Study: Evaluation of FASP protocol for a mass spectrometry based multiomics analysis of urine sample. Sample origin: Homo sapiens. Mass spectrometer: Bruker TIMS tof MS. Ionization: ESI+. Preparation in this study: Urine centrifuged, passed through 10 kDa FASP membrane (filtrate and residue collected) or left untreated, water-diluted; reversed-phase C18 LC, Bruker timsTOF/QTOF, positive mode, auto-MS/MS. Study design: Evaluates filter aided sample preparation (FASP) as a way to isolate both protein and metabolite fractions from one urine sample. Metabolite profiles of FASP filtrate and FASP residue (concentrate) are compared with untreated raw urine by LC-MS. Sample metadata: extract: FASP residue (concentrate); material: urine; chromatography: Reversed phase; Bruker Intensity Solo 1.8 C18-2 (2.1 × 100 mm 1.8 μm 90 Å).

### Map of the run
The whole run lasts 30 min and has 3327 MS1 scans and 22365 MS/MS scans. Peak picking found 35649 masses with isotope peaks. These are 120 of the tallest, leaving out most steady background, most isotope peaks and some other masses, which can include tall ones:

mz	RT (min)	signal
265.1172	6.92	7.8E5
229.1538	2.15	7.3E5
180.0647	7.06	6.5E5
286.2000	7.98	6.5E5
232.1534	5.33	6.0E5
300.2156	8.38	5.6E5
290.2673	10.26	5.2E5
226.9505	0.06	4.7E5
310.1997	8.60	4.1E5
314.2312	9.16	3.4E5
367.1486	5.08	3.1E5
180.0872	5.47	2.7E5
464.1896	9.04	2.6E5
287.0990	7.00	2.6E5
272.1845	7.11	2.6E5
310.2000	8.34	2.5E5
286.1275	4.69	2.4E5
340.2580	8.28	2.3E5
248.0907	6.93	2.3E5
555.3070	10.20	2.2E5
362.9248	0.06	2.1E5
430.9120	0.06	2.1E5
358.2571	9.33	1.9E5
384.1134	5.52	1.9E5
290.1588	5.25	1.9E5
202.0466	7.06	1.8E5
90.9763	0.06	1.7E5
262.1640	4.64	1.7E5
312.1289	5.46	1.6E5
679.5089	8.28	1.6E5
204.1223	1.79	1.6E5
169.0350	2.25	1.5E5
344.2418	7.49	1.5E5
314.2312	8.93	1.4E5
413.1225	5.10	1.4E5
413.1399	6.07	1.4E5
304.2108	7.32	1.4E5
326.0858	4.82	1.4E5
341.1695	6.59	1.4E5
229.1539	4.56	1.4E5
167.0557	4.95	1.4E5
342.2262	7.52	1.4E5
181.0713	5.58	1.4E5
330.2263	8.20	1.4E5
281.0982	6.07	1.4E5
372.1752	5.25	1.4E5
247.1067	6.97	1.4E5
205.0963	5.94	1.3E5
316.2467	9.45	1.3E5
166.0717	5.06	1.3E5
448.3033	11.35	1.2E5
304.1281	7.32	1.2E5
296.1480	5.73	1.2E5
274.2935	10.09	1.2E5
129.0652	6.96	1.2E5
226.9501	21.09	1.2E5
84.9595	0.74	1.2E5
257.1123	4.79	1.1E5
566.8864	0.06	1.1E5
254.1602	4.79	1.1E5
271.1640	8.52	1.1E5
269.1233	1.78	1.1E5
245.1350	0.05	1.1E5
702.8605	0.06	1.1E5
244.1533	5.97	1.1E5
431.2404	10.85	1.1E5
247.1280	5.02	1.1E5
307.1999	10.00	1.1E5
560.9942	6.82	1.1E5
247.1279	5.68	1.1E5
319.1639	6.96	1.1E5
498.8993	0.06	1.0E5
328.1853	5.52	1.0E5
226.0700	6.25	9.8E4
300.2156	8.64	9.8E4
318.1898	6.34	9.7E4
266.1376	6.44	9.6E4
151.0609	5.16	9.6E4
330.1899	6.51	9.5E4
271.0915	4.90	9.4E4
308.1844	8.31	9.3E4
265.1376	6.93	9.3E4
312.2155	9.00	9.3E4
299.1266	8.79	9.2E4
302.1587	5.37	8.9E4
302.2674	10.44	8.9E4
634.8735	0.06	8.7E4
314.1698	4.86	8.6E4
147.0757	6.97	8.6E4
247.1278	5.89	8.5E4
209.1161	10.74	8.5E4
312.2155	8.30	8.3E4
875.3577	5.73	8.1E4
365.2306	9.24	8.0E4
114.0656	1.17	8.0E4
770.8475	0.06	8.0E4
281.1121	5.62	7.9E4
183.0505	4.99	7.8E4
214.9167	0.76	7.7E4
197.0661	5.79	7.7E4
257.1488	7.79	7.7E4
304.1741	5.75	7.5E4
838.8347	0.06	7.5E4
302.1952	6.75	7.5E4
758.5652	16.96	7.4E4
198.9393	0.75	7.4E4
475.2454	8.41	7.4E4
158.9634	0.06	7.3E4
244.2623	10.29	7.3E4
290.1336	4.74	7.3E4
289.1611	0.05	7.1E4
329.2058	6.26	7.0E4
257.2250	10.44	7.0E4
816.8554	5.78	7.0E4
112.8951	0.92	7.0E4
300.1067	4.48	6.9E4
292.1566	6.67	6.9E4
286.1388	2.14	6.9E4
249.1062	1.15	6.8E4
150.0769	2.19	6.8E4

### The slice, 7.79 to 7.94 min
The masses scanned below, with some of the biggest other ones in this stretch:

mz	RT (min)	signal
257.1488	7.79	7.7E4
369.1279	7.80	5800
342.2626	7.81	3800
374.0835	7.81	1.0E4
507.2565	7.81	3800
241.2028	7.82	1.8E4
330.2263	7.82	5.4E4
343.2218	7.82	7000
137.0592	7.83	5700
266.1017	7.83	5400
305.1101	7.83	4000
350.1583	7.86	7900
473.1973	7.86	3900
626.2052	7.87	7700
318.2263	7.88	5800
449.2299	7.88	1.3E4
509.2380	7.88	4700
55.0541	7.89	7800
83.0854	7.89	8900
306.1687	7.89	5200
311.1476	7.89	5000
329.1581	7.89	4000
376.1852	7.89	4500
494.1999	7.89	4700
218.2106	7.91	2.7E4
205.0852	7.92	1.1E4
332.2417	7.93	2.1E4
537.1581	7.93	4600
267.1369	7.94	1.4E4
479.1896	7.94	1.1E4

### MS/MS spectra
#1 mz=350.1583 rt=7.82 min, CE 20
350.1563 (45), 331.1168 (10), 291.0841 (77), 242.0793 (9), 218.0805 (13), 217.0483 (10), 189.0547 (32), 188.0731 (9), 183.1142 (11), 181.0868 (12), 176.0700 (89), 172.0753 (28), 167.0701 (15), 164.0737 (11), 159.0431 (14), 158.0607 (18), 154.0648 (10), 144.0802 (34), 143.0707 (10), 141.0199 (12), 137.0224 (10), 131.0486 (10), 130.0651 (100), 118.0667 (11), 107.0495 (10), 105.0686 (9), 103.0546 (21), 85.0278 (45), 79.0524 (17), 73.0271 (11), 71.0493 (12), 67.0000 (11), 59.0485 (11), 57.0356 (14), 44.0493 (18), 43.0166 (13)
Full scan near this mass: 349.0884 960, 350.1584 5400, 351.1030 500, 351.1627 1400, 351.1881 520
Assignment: Tentative composition C18H24NO6+.
Peak formulas, by exact mass:
  44.0493: C2H6N+
  59.0485: C3H7O+
  71.0493: C4H7O+
  73.0271: C3H5O2+
  85.0278: C4H5O2+
  103.0546: C8H7+
  105.0686: C8H9+
  107.0495: C7H7O+
  130.0651: C9H8N+
  131.0486: C9H7O+
  137.0224: C7H5O3+
  143.0707: C7H11O3+
  144.0802: C10H10N+
  154.0648: C11H8N+
  159.0431: C10H7O2+
  167.0701: C9H11O3+
  172.0753: C11H10NO+
  176.0700: C10H10NO2+
  189.0547: C11H9O3+
  217.0483: C12H9O4+
  218.0805: C12H12NO3+
  291.0841: C15H15O6+ loss of C3H9N
  350.1563: C18H24NO6+ precursor

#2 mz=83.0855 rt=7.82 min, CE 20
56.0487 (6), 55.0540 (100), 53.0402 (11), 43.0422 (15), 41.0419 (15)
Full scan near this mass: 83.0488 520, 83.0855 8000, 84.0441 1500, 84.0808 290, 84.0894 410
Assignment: Ion formula C6H11+; adduct and structure open. This scan alone may not settle the call.
Ranked candidates for C6H12O [M+H-H2O]+:
  7% 3-Hexen-1-ol, CCC=CCCO
  5% 1-hexen-3-ol, C=CC(O)CCC
  4% 1-Methylcyclopentanol, CC1(O)CCCC1
  3% Cyclohexanol, OC1CCCCC1
  3% 3-Methyl-1-penten-3-ol, C=CC(C)(O)CC
  78% not listed
Peak formulas, by exact mass:
  55.0540: C4H7+ loss of C2H4

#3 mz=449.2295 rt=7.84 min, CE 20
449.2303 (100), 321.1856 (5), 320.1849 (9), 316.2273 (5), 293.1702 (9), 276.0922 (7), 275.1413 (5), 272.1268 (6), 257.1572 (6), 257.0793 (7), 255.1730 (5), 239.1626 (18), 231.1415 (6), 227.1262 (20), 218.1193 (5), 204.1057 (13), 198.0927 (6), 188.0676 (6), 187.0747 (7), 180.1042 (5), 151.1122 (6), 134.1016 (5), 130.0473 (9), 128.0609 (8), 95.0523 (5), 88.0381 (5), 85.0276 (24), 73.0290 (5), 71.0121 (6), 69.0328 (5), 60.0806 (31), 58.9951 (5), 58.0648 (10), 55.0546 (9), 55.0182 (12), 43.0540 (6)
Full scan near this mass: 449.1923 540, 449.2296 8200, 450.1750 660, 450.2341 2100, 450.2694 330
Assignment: Fragments with one fitting formula: 85.0276 C4H5O2+, 71.0121 C3H3O2+, 60.0806 C3H10N+, 58.0648 C3H8N+, 55.0546 C4H7+, 55.0182 C3H3O+, 43.0540 C3H7+.

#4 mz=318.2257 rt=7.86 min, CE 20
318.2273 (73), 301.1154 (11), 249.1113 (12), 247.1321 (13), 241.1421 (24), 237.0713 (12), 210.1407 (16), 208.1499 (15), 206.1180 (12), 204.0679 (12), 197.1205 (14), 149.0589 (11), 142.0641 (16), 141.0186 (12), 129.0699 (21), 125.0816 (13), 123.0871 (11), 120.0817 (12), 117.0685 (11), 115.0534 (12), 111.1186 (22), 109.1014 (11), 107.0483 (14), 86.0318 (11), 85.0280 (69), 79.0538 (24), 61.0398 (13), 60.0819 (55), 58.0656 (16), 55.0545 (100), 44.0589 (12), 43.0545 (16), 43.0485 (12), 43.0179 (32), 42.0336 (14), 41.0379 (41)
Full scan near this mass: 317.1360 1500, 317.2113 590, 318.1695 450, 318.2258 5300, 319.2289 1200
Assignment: CAR 9:0;O, C16H31NO5, [M+H]+; acylcarnitine by its class-specific fragments.
Peak formulas, by exact mass:
  41.0379: C3H5+
  42.0336: C2H4N+
  43.0179: C2H3O+
  43.0545: C3H7+
  55.0545: C4H7+
  58.0656: C3H8N+
  79.0538: C6H7+
  85.0280: C4H5O2+
  107.0483: C7H7O+
  109.1014: C8H13+
  115.0534: C9H7+
  117.0685: C9H9+
  129.0699: C10H9+
  141.0186: C6H5O4+
  142.0641: C10H8N+
  149.0589: C9H9O2+
  241.1421: C13H21O4+
  318.2273: C16H32NO5+ precursor

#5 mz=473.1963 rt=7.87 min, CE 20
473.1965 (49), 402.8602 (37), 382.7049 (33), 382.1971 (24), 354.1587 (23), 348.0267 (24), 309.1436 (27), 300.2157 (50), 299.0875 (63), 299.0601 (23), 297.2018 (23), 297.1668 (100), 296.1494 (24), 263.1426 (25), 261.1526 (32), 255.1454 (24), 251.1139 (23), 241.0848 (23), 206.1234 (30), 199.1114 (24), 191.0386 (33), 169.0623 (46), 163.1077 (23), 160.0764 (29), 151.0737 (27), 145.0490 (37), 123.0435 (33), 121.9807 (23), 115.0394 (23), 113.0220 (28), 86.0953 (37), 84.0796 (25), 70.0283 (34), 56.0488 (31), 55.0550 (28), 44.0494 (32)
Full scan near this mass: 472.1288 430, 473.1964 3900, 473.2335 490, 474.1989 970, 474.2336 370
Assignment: Fragments with one fitting formula: 145.0490 C6H9O4+, 123.0435 C7H7O2+, 70.0283 C3H4NO+, 56.0488 C3H6N+, 44.0494 C2H6N+.

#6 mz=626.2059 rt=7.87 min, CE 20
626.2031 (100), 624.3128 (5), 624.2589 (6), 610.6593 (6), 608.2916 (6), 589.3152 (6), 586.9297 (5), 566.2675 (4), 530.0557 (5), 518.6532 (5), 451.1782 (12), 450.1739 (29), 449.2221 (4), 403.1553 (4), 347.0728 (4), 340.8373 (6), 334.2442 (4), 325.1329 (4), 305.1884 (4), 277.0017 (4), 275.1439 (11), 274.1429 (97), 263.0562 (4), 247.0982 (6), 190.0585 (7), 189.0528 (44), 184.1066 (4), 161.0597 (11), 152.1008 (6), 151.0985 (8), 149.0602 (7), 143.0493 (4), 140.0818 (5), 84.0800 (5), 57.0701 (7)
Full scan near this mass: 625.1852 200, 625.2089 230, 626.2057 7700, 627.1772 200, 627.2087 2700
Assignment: Tentative composition C28H36NO15+.
Peak formulas, by exact mass:
  57.0701: C4H9+
  84.0800: C5H10N+
  143.0493: C10H7O+
  161.0597: C10H9O2+
  274.1429: C16H20NO3+
  305.1884: C22H25O+
  450.1739: C22H28NO9+
  626.2031: C28H36NO15+ precursor

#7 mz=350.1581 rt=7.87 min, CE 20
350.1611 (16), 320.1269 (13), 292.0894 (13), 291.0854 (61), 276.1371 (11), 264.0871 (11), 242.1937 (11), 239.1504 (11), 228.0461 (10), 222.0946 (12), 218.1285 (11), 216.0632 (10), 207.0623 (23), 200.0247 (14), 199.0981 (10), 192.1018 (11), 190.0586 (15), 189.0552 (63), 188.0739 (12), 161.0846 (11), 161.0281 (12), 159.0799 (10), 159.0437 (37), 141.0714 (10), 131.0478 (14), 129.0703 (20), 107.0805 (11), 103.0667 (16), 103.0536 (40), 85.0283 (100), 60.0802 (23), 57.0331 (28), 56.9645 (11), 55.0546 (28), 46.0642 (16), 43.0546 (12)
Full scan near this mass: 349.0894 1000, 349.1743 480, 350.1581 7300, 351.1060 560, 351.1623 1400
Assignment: Tentative composition C18H24NO6+.
Peak formulas, by exact mass:
  43.0546: C3H7+
  46.0642: C2H8N+
  55.0546: C4H7+
  57.0331: C3H5O+
  60.0802: C3H10N+
  85.0283: C4H5O2+
  103.0536: C8H7+
  129.0703: C10H9+
  131.0478: C9H7O+
  159.0437: C10H7O2+
  159.0799: C11H11O+
  192.1018: C11H14NO2+
  199.0981: C13H13NO+•
  218.1285: C14H18O2+•
  239.1504: C13H21NO3+•
  291.0854: C15H15O6+ loss of C3H9N
  350.1611: C18H24NO6+ precursor

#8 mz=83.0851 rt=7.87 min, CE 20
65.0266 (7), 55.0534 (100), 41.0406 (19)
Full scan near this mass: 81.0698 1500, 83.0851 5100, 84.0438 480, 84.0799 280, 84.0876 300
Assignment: Ion formula C6H11+; adduct and structure open. This scan alone may not settle the call.
Peak formulas, by exact mass:
  55.0534: C4H7+ loss of C2H4

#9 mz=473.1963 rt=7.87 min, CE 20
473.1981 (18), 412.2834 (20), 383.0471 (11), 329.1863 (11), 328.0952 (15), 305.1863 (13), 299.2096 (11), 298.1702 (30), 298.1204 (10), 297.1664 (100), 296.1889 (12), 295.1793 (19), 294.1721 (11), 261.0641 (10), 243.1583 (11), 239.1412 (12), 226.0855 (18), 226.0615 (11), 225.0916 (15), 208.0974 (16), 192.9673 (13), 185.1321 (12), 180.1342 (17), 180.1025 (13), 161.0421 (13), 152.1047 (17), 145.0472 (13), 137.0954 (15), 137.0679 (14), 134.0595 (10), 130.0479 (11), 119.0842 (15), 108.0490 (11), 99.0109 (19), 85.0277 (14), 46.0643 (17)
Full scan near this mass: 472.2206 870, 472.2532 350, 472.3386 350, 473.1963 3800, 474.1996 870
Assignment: Precursor loses C6H8O6 to 297.1664. Fragments with one fitting formula: 137.0954 C9H13O+, 85.0277 C4H5O2+.

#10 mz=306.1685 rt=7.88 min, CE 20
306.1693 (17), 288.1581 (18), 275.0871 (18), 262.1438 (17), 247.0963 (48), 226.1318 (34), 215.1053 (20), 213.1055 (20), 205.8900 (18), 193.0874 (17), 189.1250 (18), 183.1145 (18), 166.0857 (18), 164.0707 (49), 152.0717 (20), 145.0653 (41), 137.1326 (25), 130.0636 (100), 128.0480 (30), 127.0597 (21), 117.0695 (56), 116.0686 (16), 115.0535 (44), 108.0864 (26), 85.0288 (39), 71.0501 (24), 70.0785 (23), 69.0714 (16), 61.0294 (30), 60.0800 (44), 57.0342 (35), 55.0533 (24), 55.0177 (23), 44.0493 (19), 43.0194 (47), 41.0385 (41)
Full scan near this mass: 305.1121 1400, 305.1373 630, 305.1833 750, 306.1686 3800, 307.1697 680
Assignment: Tentative composition C17H24NO4+.
Peak formulas, by exact mass:
  41.0385: C3H5+
  44.0493: C2H6N+
  55.0177: C3H3O+
  55.0533: C4H7+
  57.0342: C3H5O+
  60.0800: C3H10N+
  85.0288: C4H5O2+
  115.0535: C9H7+
  117.0695: C9H9+
  128.0480: C9H6N+
  130.0636: C9H8N+
  137.1326: C10H17+
  164.0707: C9H10NO2+
  166.0857: C9H12NO2+
  193.0874: C14H11N+•
  215.1053: C14H15O2+ loss of C3H9NO2
  247.0963: C14H15O4+ loss of C3H9N
  288.1581: C17H22NO3+ loss of H2O
  306.1693: C17H24NO4+ precursor

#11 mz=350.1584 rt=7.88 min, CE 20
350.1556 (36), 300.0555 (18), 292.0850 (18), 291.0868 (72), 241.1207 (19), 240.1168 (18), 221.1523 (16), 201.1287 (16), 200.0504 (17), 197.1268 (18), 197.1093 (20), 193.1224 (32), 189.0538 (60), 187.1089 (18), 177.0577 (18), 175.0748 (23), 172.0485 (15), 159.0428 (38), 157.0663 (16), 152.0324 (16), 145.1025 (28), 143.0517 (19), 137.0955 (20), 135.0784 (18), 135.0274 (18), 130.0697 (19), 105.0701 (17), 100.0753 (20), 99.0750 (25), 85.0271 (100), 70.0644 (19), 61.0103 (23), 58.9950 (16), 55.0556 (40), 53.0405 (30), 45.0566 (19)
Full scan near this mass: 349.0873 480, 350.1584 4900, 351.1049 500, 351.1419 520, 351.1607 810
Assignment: Tentative composition C18H24NO6+. This scan alone may not settle the call.

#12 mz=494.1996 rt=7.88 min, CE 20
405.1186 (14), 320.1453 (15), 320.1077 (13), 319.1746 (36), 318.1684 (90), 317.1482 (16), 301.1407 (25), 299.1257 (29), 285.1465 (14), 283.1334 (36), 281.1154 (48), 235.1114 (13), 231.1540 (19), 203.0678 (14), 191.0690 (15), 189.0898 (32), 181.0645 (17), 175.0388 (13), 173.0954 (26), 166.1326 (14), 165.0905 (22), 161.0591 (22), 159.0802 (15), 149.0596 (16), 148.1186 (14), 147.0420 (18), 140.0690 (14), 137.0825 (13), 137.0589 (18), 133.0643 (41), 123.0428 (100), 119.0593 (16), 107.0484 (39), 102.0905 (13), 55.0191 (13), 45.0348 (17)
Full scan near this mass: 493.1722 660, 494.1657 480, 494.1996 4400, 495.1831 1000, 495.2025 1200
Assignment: Tentative composition C24H32NO10+.
Peak formulas, by exact mass:
  107.0484: C7H7O+
  123.0428: C7H7O2+
  133.0643: C9H9O+
  137.0589: C8H9O2+
  149.0596: C9H9O2+
  159.0802: C11H11O+
  161.0591: C10H9O2+
  165.0905: C10H13O2+
  173.0954: C12H13O+
  175.0388: C10H7O3+
  181.0645: C13H9O+
  189.0898: C12H13O2+
  191.0690: C11H11O3+
  235.1114: C17H15O+
  281.1154: C18H17O3+
  283.1334: C21H17N+•
  285.1465: C18H21O3+
  299.1257: C18H19O4+
  318.1684: C18H24NO4+
  320.1077: C13H20O9+•

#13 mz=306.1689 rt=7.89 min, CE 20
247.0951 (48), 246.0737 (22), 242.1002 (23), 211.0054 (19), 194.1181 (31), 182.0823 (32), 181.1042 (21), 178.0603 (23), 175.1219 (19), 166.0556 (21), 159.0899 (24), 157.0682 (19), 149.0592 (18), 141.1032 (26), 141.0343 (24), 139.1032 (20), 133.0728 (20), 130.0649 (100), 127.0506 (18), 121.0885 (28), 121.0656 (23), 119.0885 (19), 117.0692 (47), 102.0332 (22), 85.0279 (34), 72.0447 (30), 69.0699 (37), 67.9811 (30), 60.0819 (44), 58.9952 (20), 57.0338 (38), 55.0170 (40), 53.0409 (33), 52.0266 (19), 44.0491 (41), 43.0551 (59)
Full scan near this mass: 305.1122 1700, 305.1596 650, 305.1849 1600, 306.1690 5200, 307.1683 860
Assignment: Tentative composition C17H24NO4+.

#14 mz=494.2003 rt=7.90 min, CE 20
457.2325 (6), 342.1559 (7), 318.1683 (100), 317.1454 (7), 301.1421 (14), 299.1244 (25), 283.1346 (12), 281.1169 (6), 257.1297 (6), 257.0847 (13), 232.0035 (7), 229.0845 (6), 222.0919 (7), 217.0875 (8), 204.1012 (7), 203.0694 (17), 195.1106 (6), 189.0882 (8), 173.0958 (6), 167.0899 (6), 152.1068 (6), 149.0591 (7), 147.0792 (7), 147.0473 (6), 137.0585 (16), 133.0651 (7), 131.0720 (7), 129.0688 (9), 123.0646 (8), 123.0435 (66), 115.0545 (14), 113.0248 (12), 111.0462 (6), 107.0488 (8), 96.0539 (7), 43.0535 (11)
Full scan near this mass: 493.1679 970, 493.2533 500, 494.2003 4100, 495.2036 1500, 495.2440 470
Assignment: Tentative composition C24H32NO10+.
Peak formulas, by exact mass:
  43.0535: C3H7+
  107.0488: C7H7O+
  115.0545: C9H7+
  123.0435: C7H7O2+
  123.0646: C4H11O4+
  129.0688: C10H9+
  133.0651: C9H9O+
  137.0585: C8H9O2+
  147.0792: C10H11O+
  149.0591: C9H9O2+
  152.1068: C9H14NO+
  167.0899: C6H15O5+
  173.0958: C12H13O+
  203.0694: C12H11O3+
  204.1012: C12H14NO2+
  229.0845: C14H13O3+
  257.0847: C8H17O9+
  281.1169: C18H17O3+
  283.1346: C21H17N+•
  301.1421: C18H21O4+
  318.1683: C18H24NO4+

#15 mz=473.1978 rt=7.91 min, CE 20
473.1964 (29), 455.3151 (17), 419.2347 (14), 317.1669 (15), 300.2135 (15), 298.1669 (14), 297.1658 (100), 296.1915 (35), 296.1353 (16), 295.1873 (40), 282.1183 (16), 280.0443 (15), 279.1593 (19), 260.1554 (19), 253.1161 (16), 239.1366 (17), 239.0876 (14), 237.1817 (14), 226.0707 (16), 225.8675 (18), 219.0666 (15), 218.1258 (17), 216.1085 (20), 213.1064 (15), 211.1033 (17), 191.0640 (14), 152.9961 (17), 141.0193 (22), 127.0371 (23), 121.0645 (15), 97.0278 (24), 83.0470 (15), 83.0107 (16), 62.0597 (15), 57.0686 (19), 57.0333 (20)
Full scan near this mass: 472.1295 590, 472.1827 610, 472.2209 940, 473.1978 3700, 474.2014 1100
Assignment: Precursor loses C6H8O6 to 297.1658. Fragments with one fitting formula: 121.0645 C8H9O+, 97.0278 C5H5O2+, 62.0597 C2H8NO+, 57.0333 C3H5O+.

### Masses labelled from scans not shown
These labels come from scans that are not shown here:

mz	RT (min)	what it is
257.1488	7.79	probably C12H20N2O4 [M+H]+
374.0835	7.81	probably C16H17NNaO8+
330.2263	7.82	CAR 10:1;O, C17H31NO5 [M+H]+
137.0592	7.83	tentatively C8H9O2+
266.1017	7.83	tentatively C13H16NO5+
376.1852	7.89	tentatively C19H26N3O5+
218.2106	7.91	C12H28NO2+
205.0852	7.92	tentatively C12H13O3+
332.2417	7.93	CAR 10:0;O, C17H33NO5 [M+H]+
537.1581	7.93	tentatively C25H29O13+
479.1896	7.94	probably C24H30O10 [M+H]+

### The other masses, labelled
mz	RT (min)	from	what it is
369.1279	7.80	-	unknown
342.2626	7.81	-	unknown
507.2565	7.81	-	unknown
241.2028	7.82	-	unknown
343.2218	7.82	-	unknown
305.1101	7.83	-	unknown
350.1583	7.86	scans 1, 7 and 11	tentatively C18H24NO6+
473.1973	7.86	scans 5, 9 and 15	unknown
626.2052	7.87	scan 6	tentatively C28H36NO15+
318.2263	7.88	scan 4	CAR 9:0;O, C16H31NO5 [M+H]+
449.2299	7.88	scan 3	unknown
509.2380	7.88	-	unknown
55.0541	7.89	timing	probably an in-source fragment of the molecule that gives 318.2263 (CAR 9:0;O)
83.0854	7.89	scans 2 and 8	probably C6H11+
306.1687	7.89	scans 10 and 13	tentatively C17H24NO4+
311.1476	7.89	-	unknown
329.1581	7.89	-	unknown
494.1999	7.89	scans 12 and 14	tentatively C24H32NO10+
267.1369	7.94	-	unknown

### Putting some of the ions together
- At 7.88 min, 2 masses probably come from one molecule, CAR 9:0;O (C16H31NO5): 318.2263 [M+H]+ and 55.0541 fragment.